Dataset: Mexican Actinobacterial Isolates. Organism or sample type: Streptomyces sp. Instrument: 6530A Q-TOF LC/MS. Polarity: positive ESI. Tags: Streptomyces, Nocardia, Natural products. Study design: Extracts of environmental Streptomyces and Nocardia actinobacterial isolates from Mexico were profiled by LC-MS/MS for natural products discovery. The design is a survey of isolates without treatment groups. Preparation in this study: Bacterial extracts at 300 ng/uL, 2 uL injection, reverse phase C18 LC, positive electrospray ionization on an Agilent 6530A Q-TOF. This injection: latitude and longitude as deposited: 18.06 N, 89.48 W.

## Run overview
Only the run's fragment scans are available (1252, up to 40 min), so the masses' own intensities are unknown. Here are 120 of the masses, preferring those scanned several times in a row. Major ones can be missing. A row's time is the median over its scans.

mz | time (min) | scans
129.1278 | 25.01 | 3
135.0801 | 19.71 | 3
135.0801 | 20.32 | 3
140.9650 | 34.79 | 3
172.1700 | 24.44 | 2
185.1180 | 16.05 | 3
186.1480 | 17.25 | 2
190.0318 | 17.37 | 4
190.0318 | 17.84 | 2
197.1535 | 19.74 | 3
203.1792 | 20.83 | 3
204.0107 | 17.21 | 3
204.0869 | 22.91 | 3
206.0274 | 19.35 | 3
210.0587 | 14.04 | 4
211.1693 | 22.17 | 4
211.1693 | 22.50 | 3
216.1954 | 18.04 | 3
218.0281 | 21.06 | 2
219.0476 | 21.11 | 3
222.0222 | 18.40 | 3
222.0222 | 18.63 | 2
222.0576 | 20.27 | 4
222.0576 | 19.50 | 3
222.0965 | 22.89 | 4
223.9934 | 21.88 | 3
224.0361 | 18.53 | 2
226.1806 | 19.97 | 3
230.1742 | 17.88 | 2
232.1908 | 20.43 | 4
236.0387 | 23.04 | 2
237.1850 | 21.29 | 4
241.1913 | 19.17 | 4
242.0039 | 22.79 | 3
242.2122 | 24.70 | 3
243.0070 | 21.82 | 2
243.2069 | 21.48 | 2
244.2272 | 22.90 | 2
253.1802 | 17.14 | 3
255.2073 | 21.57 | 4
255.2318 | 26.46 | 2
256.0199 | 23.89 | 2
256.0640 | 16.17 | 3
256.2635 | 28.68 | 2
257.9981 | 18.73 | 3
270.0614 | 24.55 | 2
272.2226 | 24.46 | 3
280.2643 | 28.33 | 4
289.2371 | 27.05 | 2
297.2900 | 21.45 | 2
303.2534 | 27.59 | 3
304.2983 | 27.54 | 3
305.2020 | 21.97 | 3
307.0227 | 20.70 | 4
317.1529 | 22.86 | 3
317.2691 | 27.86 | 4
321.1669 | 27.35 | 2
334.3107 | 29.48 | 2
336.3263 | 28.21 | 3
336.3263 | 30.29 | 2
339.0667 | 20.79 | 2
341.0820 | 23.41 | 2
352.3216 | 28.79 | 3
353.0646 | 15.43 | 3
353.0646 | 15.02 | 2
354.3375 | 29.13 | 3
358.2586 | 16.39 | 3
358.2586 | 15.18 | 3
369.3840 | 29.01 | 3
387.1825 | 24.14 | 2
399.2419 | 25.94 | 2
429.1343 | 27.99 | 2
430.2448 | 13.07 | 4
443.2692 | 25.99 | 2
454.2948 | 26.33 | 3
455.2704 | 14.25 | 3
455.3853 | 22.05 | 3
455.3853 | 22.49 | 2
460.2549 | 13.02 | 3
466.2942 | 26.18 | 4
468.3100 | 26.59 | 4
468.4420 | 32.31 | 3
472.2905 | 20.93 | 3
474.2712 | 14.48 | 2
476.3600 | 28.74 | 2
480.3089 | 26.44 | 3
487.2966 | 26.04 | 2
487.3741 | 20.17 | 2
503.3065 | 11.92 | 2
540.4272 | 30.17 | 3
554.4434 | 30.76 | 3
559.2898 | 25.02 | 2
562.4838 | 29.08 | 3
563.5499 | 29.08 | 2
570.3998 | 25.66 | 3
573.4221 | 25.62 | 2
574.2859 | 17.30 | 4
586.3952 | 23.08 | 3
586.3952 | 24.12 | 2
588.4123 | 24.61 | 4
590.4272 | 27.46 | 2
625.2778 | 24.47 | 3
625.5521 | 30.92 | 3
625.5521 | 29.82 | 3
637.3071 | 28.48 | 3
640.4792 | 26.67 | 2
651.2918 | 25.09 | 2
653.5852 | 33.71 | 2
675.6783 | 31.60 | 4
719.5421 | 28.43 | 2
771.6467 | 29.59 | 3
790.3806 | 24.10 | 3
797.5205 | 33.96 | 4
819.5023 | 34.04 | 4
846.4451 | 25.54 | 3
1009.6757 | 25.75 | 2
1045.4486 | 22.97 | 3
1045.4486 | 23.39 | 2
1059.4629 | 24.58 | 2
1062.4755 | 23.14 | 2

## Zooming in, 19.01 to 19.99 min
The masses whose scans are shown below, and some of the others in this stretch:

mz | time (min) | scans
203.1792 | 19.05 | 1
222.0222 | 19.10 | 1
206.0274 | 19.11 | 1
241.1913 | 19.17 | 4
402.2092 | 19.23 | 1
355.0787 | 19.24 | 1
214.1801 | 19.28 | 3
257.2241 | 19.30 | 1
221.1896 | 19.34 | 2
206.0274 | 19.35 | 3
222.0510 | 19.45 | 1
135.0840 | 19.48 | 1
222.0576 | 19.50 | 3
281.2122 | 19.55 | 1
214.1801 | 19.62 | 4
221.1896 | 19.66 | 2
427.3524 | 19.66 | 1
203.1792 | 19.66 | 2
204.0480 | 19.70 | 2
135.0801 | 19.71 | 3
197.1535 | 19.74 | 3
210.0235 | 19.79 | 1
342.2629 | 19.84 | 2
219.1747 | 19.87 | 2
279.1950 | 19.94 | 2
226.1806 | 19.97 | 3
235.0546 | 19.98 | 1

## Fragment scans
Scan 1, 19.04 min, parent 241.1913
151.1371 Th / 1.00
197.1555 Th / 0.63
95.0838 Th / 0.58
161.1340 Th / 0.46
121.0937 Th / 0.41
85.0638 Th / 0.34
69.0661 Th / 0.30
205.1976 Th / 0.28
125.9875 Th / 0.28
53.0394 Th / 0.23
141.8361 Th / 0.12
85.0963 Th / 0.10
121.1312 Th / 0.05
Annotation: Ion formula probably C13H25N2O2+. This scan alone may not settle the call.
Peak formulas, by exact mass:
- 197.1555 C12H21O2+ (CH4N2 lost)
- 161.1340 C12H17+
- 95.0838 C7H11+
- 85.0638 C5H9O+
- 53.0394 C4H5+

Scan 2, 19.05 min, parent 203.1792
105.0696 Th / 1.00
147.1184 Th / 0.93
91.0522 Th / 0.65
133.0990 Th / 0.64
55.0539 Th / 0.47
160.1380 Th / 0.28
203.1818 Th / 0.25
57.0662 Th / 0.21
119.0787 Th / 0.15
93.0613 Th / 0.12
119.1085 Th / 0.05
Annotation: Ion formula C15H23+; adduct and structure open.
Peak formulas, by exact mass:
- 147.1184 C11H15+ (C4H8 lost)
- 105.0696 C8H9+ (C7H14 lost)
- 91.0522 C7H7+
- 55.0539 C4H7+

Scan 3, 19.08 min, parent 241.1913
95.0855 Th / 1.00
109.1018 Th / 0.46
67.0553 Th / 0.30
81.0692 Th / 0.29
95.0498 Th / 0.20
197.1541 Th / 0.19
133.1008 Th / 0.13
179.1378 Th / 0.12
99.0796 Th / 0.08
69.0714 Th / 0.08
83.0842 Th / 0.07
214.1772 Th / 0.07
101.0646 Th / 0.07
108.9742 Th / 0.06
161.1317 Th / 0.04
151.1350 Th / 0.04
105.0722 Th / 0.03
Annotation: Level 3: related to the [M]+ ion of a known compound, C[N+]12CCCCC1C(COC(=O)CCN)CCC2, with -CH2 (-14.0157 Da). That gives C13H25N2O2+. The link is tentative.
Peak formulas, by exact mass:
- 214.1772 C12H24NO2+ (HCN lost)
- 197.1541 C12H21O2+ (CH4N2 lost)
- 161.1317 C12H17+
- 133.1008 C10H13+
- 109.1018 C8H13+
- 95.0855 C7H11+
- 83.0842 C6H11+
- 81.0692 C6H9+
- 69.0714 C5H9+
- 67.0553 C5H7+

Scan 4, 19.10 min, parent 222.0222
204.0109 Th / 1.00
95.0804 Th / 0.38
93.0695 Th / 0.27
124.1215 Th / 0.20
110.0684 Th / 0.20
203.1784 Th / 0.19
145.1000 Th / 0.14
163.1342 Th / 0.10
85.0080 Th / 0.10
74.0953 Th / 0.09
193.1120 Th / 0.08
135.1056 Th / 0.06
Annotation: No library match. No formula scored well. Precursor loses H2O to 204.0109.

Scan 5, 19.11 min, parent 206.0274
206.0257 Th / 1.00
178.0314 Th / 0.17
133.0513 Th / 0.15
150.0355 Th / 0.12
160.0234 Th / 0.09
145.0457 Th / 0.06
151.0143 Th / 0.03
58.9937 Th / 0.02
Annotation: Ion formula probably C10H8NO2S+.
Peak formulas, by exact mass:
- 206.0257 C10H8NO2S+ (precursor)
- 178.0314 C9H8NOS+ (CO lost)
- 150.0355 C8H8NS+ (C2O2 lost)
- 58.9937 C2H3S+

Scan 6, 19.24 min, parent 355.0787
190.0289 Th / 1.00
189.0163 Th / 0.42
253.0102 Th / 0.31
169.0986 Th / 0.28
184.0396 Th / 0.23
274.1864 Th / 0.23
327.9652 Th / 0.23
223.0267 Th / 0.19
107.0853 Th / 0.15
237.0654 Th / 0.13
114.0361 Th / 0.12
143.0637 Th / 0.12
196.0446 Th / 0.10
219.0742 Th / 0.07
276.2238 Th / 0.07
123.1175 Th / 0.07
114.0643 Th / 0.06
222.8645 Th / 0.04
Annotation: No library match. Formula candidates: C15H19N2O4S2+ 0.19. Fragments with one fitting formula: 123.1175 C9H15+, 114.0643 C4H8N3O+.

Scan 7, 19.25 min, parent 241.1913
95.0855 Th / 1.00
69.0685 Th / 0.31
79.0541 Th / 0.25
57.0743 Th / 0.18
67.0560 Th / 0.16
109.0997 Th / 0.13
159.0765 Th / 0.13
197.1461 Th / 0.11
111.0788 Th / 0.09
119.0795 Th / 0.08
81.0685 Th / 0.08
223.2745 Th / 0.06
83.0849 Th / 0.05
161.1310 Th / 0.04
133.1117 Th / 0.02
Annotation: Ion formula probably C13H25N2O2+.
Peak formulas, by exact mass:
- 119.0795 C4H11N2O2+
- 111.0788 C7H11O+
- 109.0997 C8H13+
- 95.0855 C7H11+
- 83.0849 C6H11+
- 81.0685 C6H9+
- 79.0541 C6H7+
- 69.0685 C5H9+
- 67.0560 C5H7+

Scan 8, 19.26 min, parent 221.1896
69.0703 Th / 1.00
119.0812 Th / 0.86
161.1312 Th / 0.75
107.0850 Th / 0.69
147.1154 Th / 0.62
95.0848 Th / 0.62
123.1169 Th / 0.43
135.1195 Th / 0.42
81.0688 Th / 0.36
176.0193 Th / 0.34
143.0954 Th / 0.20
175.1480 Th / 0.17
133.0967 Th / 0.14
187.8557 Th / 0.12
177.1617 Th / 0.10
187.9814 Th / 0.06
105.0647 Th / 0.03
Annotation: Ion formula C15H25O+; adduct and structure open.
Peak formulas, by exact mass:
- 177.1617 C13H21+ (C2H4O lost)
- 175.1480 C13H19+ (C2H6O lost)
- 161.1312 C12H17+ (C3H8O lost)
- 147.1154 C11H15+ (C4H10O lost)
- 123.1169 C9H15+ (C6H10O lost)
- 107.0850 C8H11+
- 95.0848 C7H11+
- 81.0688 C6H9+
- 69.0703 C5H9+
Candidates for C15H24O [M+H]+, with the chance of each:
- beta-SANTALOL, C=C1C2CCC(C2)C1(C)CCC=C(C)CO, p=16%
- Khusimol, C=C1C2CCC(CO)C23CCC(C3)C1(C)C, p=6%
- something else, p=78%

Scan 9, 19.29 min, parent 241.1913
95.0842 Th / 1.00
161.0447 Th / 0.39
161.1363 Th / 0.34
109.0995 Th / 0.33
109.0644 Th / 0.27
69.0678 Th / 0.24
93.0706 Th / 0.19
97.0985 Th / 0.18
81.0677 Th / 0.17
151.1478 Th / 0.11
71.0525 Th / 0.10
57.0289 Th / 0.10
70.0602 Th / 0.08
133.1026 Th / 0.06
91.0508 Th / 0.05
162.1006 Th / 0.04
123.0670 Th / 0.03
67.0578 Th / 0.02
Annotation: Ion formula probably C13H25N2O2+.
Peak formulas, by exact mass:
- 151.1478 C11H19+ (C2H6N2O2 lost)
- 133.1026 C10H13+
- 109.0995 C8H13+
- 109.0644 C7H9O+
- 95.0842 C7H11+
- 93.0706 C7H9+
- 91.0508 C2H7N2O2+

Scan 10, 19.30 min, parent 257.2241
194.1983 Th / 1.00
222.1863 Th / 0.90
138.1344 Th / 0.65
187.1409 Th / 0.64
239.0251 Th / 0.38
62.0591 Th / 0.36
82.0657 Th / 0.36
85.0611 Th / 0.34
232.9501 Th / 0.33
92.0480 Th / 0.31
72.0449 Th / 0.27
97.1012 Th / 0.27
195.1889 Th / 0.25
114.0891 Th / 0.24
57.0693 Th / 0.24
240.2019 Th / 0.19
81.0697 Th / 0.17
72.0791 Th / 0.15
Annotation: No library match. No formula scored well. Precursor loses H2O + NH3 to 222.1863. Fragments with one fitting formula: 97.1012 C7H13+, 82.0657 C5H8N+, 72.0449 C3H6NO+, 62.0591 C2H8NO+, 57.0693 C4H9+.

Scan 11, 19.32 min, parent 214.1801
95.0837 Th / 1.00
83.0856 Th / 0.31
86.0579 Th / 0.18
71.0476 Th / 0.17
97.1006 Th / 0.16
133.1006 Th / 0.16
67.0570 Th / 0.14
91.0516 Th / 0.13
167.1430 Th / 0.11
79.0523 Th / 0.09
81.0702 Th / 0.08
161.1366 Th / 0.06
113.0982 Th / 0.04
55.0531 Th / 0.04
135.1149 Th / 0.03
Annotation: Ion formula C12H24NO2+; adduct and structure open.
Peak formulas, by exact mass:
- 167.1430 C11H19O+ (CH5NO lost)
- 133.1006 C10H13+
- 97.1006 C7H13+
- 95.0837 C7H11+
- 83.0856 C6H11+
- 81.0702 C6H9+
- 79.0523 C6H7+
- 71.0476 C4H7O+

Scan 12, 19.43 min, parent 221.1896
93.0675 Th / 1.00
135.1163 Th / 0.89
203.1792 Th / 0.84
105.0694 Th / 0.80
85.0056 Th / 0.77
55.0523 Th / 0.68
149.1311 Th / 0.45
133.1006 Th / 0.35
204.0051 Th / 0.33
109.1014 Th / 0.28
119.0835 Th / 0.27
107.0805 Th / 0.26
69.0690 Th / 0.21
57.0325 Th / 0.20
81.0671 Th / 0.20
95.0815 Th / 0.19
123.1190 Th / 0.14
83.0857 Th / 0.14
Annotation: Ion formula C15H25O+; adduct and structure open.
Peak formulas, by exact mass:
- 203.1792 C15H23+ (H2O lost)
- 149.1311 C11H17+ (C4H8O lost)
- 135.1163 C10H15+ (C5H10O lost)
- 133.1006 C10H13+ (C5H12O lost)
- 119.0835 C9H11+
- 109.1014 C8H13+
- 105.0694 C8H9+
- 83.0857 C6H11+
- 69.0690 C5H9+
- 57.0325 C3H5O+
- 55.0523 C4H7+

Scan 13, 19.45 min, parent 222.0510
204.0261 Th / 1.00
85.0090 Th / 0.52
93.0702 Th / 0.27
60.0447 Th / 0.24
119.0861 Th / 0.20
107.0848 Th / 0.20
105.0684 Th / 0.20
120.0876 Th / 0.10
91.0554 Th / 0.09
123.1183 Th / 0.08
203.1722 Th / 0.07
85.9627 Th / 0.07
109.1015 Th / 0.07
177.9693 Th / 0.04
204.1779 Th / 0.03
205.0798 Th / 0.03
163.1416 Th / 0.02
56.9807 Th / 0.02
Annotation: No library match. No formula scored well. Fragments with one fitting formula: 60.0447 C2H6NO+.

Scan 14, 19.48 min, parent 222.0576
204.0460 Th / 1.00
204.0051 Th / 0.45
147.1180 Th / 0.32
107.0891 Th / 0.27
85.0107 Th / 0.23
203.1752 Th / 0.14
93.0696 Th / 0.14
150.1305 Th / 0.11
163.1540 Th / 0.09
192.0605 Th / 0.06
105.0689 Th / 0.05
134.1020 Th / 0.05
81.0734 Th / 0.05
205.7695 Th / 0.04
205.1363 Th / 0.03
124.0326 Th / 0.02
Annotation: C11H12NO2S+; most likely C11H11NO2S as [M+H]+. No structure assigned. This scan alone may not settle the call.
Peak formulas, by exact mass:
- 204.0460 C11H10NOS+ (H2O lost)
- 105.0689 C8H9+
- 93.0696 C7H9+
- 85.0107 C4H5S+

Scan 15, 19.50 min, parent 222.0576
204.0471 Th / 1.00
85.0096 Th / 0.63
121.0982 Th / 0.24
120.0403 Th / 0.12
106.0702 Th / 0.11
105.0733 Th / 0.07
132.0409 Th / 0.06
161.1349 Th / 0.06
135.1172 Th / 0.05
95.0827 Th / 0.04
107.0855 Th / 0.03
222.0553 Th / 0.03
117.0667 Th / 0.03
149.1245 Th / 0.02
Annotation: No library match. Formula candidates: C11H12NO2S+ 0.60. If right, neutral C11H11NO2S, [M+H]+. If C11H12NO2S+: assigned ions: 204.0471 C11H10NOS+, 85.0096 C4H5S+. Precursor loses H2O to 204.0471.

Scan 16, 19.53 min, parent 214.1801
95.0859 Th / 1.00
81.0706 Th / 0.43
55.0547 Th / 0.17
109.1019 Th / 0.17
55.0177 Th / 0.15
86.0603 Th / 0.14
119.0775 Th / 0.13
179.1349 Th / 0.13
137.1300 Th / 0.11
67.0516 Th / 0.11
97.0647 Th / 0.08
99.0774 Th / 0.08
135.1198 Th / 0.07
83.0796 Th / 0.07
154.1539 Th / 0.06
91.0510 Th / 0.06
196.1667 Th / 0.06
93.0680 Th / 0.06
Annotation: Ion formula C12H24NO2+; adduct and structure open.
Peak formulas, by exact mass:
- 109.1019 C8H13+
- 97.0647 C6H9O+
- 95.0859 C7H11+
- 93.0680 C7H9+
- 86.0603 C4H8NO+
- 81.0706 C6H9+
- 55.0547 C4H7+
- 55.0177 C3H3O+

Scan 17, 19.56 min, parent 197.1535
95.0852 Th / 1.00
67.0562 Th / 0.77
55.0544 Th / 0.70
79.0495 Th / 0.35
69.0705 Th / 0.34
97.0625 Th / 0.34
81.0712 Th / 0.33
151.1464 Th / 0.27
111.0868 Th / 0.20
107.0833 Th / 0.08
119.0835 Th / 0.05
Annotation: Ion formula C12H21O2+; adduct and structure open.
Peak formulas, by exact mass:
- 151.1464 C11H19+ (CH2O2 lost)
- 119.0835 C9H11+
- 95.0852 C7H11+
- 81.0712 C6H9+
- 69.0705 C5H9+
- 55.0544 C4H7+

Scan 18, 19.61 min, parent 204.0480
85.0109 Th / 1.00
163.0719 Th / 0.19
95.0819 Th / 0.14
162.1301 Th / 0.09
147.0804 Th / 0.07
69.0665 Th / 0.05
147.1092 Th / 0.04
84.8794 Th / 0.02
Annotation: Ion formula probably C11H10NOS+.
Peak formulas, by exact mass:
- 85.0109 C4H5S+

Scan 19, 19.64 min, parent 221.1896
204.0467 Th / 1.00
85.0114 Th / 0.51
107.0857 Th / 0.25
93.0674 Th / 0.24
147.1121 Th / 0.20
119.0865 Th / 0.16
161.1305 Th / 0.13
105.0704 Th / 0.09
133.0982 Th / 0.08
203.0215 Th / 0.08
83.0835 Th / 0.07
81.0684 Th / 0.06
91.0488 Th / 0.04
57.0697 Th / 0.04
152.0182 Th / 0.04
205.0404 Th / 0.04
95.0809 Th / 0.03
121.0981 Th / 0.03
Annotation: Ion formula probably C15H25O+. This ion alone may not settle the call. Some main peaks are unassigned, so the spectrum may be mixed.

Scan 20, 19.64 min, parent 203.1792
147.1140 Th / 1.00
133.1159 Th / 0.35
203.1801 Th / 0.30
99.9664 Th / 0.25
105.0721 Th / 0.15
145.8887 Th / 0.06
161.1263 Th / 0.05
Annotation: Ion formula C15H23+; adduct and structure open. This scan alone may not settle the call. Some main peaks are unassigned, so the spectrum may be mixed.

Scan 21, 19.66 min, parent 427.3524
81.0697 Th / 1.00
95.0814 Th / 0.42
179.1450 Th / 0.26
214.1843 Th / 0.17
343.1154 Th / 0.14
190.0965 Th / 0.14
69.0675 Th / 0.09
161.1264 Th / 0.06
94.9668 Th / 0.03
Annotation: Ion formula probably C29H47O2+. This spectrum alone may not be enough to confirm it.
Peak formulas, by exact mass:
- 81.0697 C6H9+

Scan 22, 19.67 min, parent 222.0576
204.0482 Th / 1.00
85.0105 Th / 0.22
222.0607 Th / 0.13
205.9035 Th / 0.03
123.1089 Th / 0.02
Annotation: C11H12NO2S+; most likely C11H11NO2S as [M+H]+. No structure assigned.
Peak formulas, by exact mass:
- 204.0482 C11H10NOS+ (H2O lost)
- 85.0105 C4H5S+

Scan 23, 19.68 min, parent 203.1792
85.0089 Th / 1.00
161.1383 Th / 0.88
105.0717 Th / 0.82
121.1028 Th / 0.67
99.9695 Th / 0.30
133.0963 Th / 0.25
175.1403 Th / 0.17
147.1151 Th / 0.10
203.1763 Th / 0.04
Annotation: Ion formula probably C15H23+. This scan alone may not settle the call. Some main peaks are unassigned, so the spectrum may be mixed.

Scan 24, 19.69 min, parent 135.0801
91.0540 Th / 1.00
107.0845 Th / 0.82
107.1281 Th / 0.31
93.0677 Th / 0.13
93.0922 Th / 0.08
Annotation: C9H11O+; most likely C9H10O as [M+H]+. No structure assigned.
Peak formulas, by exact mass:
- 107.0845 C8H11+ (CO lost)
- 91.0540 C7H7+ (C2H4O lost)
Candidates for C9H10O [M+H]+, with the chance of each:
- 2-but-1-en-3-yn-2-ylpent-2-enal, C#CC(=C)C(C=O)=CCC, p=7%
- Cinnamic alcohol, OCC=Cc1ccccc1, p=5%
- nona-4,8-dien-6-ynal, C=CC#CC=CCCC=O, p=4%
- 3,4-Dimethylbenzaldehyde, Cc1ccc(C=O)cc1C, p=3%
- something else, p=81%

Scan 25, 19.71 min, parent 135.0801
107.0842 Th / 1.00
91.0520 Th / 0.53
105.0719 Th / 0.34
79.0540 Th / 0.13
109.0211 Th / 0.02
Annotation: C9H11O+; most likely C9H10O as [M+H]+. No structure assigned. This scan alone may not settle the call.
Peak formulas, by exact mass:
- 107.0842 C8H11+ (CO lost)
- 79.0540 C6H7+ (C3H4O lost)
Candidates for C9H10O [M+H]+, with the chance of each:
- 3,4-Dimethylbenzaldehyde, Cc1ccc(C=O)cc1C, p=13%
- 2,4-Dimethylbenzaldehyde, Cc1ccc(C=O)c(C)c1, p=7%
- 3,5-Dimethylbenzaldehyde, Cc1cc(C)cc(C=O)c1, p=4%
- something else, p=76%

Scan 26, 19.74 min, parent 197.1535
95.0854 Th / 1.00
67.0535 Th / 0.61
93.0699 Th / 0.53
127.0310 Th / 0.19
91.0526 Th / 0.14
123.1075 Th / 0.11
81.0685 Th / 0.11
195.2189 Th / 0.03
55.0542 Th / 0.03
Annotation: Ion formula C12H21O2+; adduct and structure open.
Peak formulas, by exact mass:
- 95.0854 C7H11+
- 93.0699 C7H9+
- 91.0526 C7H7+
- 81.0685 C6H9+
- 67.0535 C5H7+
Candidates for C12H22O3 [M+H-H2O]+, with the chance of each:
- [3-(2-hydroxypropan-2-yl)cyclobutyl] 2-methylbutanoate, CCC(C)C(=O)OC1CC(C(C)(C)O)C1, p=12%
- (3-hydroxy-3-methylcyclohexyl) 2-methylbutanoate, CCC(C)C(=O)OC1CCCC(C)(O)C1, p=4%
- (4-hydroxy-4-methylcyclohexyl) 2-methylbutanoate, CCC(C)C(=O)OC1CCC(C)(O)CC1, p=3%
- something else, p=81%

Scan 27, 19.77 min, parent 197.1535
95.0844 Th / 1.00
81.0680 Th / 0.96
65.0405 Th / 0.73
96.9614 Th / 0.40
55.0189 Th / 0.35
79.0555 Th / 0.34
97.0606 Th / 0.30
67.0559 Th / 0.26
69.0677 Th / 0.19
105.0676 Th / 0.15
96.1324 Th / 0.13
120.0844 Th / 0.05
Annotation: Ion formula C12H21O2+; adduct and structure open.
Peak formulas, by exact mass:
- 95.0844 C7H11+
- 81.0680 C6H9+
- 79.0555 C6H7+
- 67.0559 C5H7+
- 55.0189 C3H3O+

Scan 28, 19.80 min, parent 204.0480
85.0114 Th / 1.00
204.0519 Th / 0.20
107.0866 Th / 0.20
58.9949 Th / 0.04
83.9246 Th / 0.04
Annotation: Ion formula probably C11H10NOS+.
Peak formulas, by exact mass:
- 85.0114 C4H5S+

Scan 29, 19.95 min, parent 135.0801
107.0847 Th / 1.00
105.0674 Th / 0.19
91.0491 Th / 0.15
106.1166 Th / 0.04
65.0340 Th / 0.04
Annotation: C9H11O+; most likely C9H10O as [M+H]+. No structure assigned. This scan alone may not settle the call.
Peak formulas, by exact mass:
- 107.0847 C8H11+ (CO lost)
Candidates for C9H10O [M+H]+, with the chance of each:
- 2,4-Dimethylbenzaldehyde, Cc1ccc(C=O)c(C)c1, p=21%
- 3,4-Dimethylbenzaldehyde, Cc1ccc(C=O)cc1C, p=15%
- 3,5-Dimethylbenzaldehyde, Cc1cc(C)cc(C=O)c1, p=4%
- 2,5-dimethylbenzaldehyde, Cc1ccc(C)c(C=O)c1, p=3%
- something else, p=57%

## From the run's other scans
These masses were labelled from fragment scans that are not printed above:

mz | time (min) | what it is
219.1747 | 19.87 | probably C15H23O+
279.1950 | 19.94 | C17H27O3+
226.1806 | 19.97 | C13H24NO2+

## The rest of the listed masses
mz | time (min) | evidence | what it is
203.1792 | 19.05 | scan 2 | C15H23+
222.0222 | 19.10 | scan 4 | not assigned
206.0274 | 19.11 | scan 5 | tentatively C10H8NO2S+
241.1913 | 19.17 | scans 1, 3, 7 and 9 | tentatively C13H25N2O2+
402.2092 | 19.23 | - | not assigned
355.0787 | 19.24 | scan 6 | not assigned
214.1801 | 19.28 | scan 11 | C12H24NO2+
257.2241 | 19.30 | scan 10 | not assigned
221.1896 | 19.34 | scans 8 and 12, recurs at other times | C15H25O+ (perhaps background, or a peak's tail)
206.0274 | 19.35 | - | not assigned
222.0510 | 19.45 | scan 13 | not assigned
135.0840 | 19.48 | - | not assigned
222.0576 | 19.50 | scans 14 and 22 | probably C11H11NO2S [M+H]+
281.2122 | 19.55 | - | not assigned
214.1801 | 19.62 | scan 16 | C12H24NO2+
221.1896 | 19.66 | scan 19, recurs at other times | tentatively C15H25O+ (the spectrum may be mixed) (perhaps background, or a peak's tail)
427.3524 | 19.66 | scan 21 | tentatively C29H47O2+
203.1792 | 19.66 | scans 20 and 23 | probably C15H23+ (the spectrum may be mixed)
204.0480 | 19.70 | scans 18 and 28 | tentatively C11H10NOS+
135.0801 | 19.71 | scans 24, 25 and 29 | probably C9H10O [M+H]+
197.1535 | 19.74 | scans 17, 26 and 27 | C12H21O2+
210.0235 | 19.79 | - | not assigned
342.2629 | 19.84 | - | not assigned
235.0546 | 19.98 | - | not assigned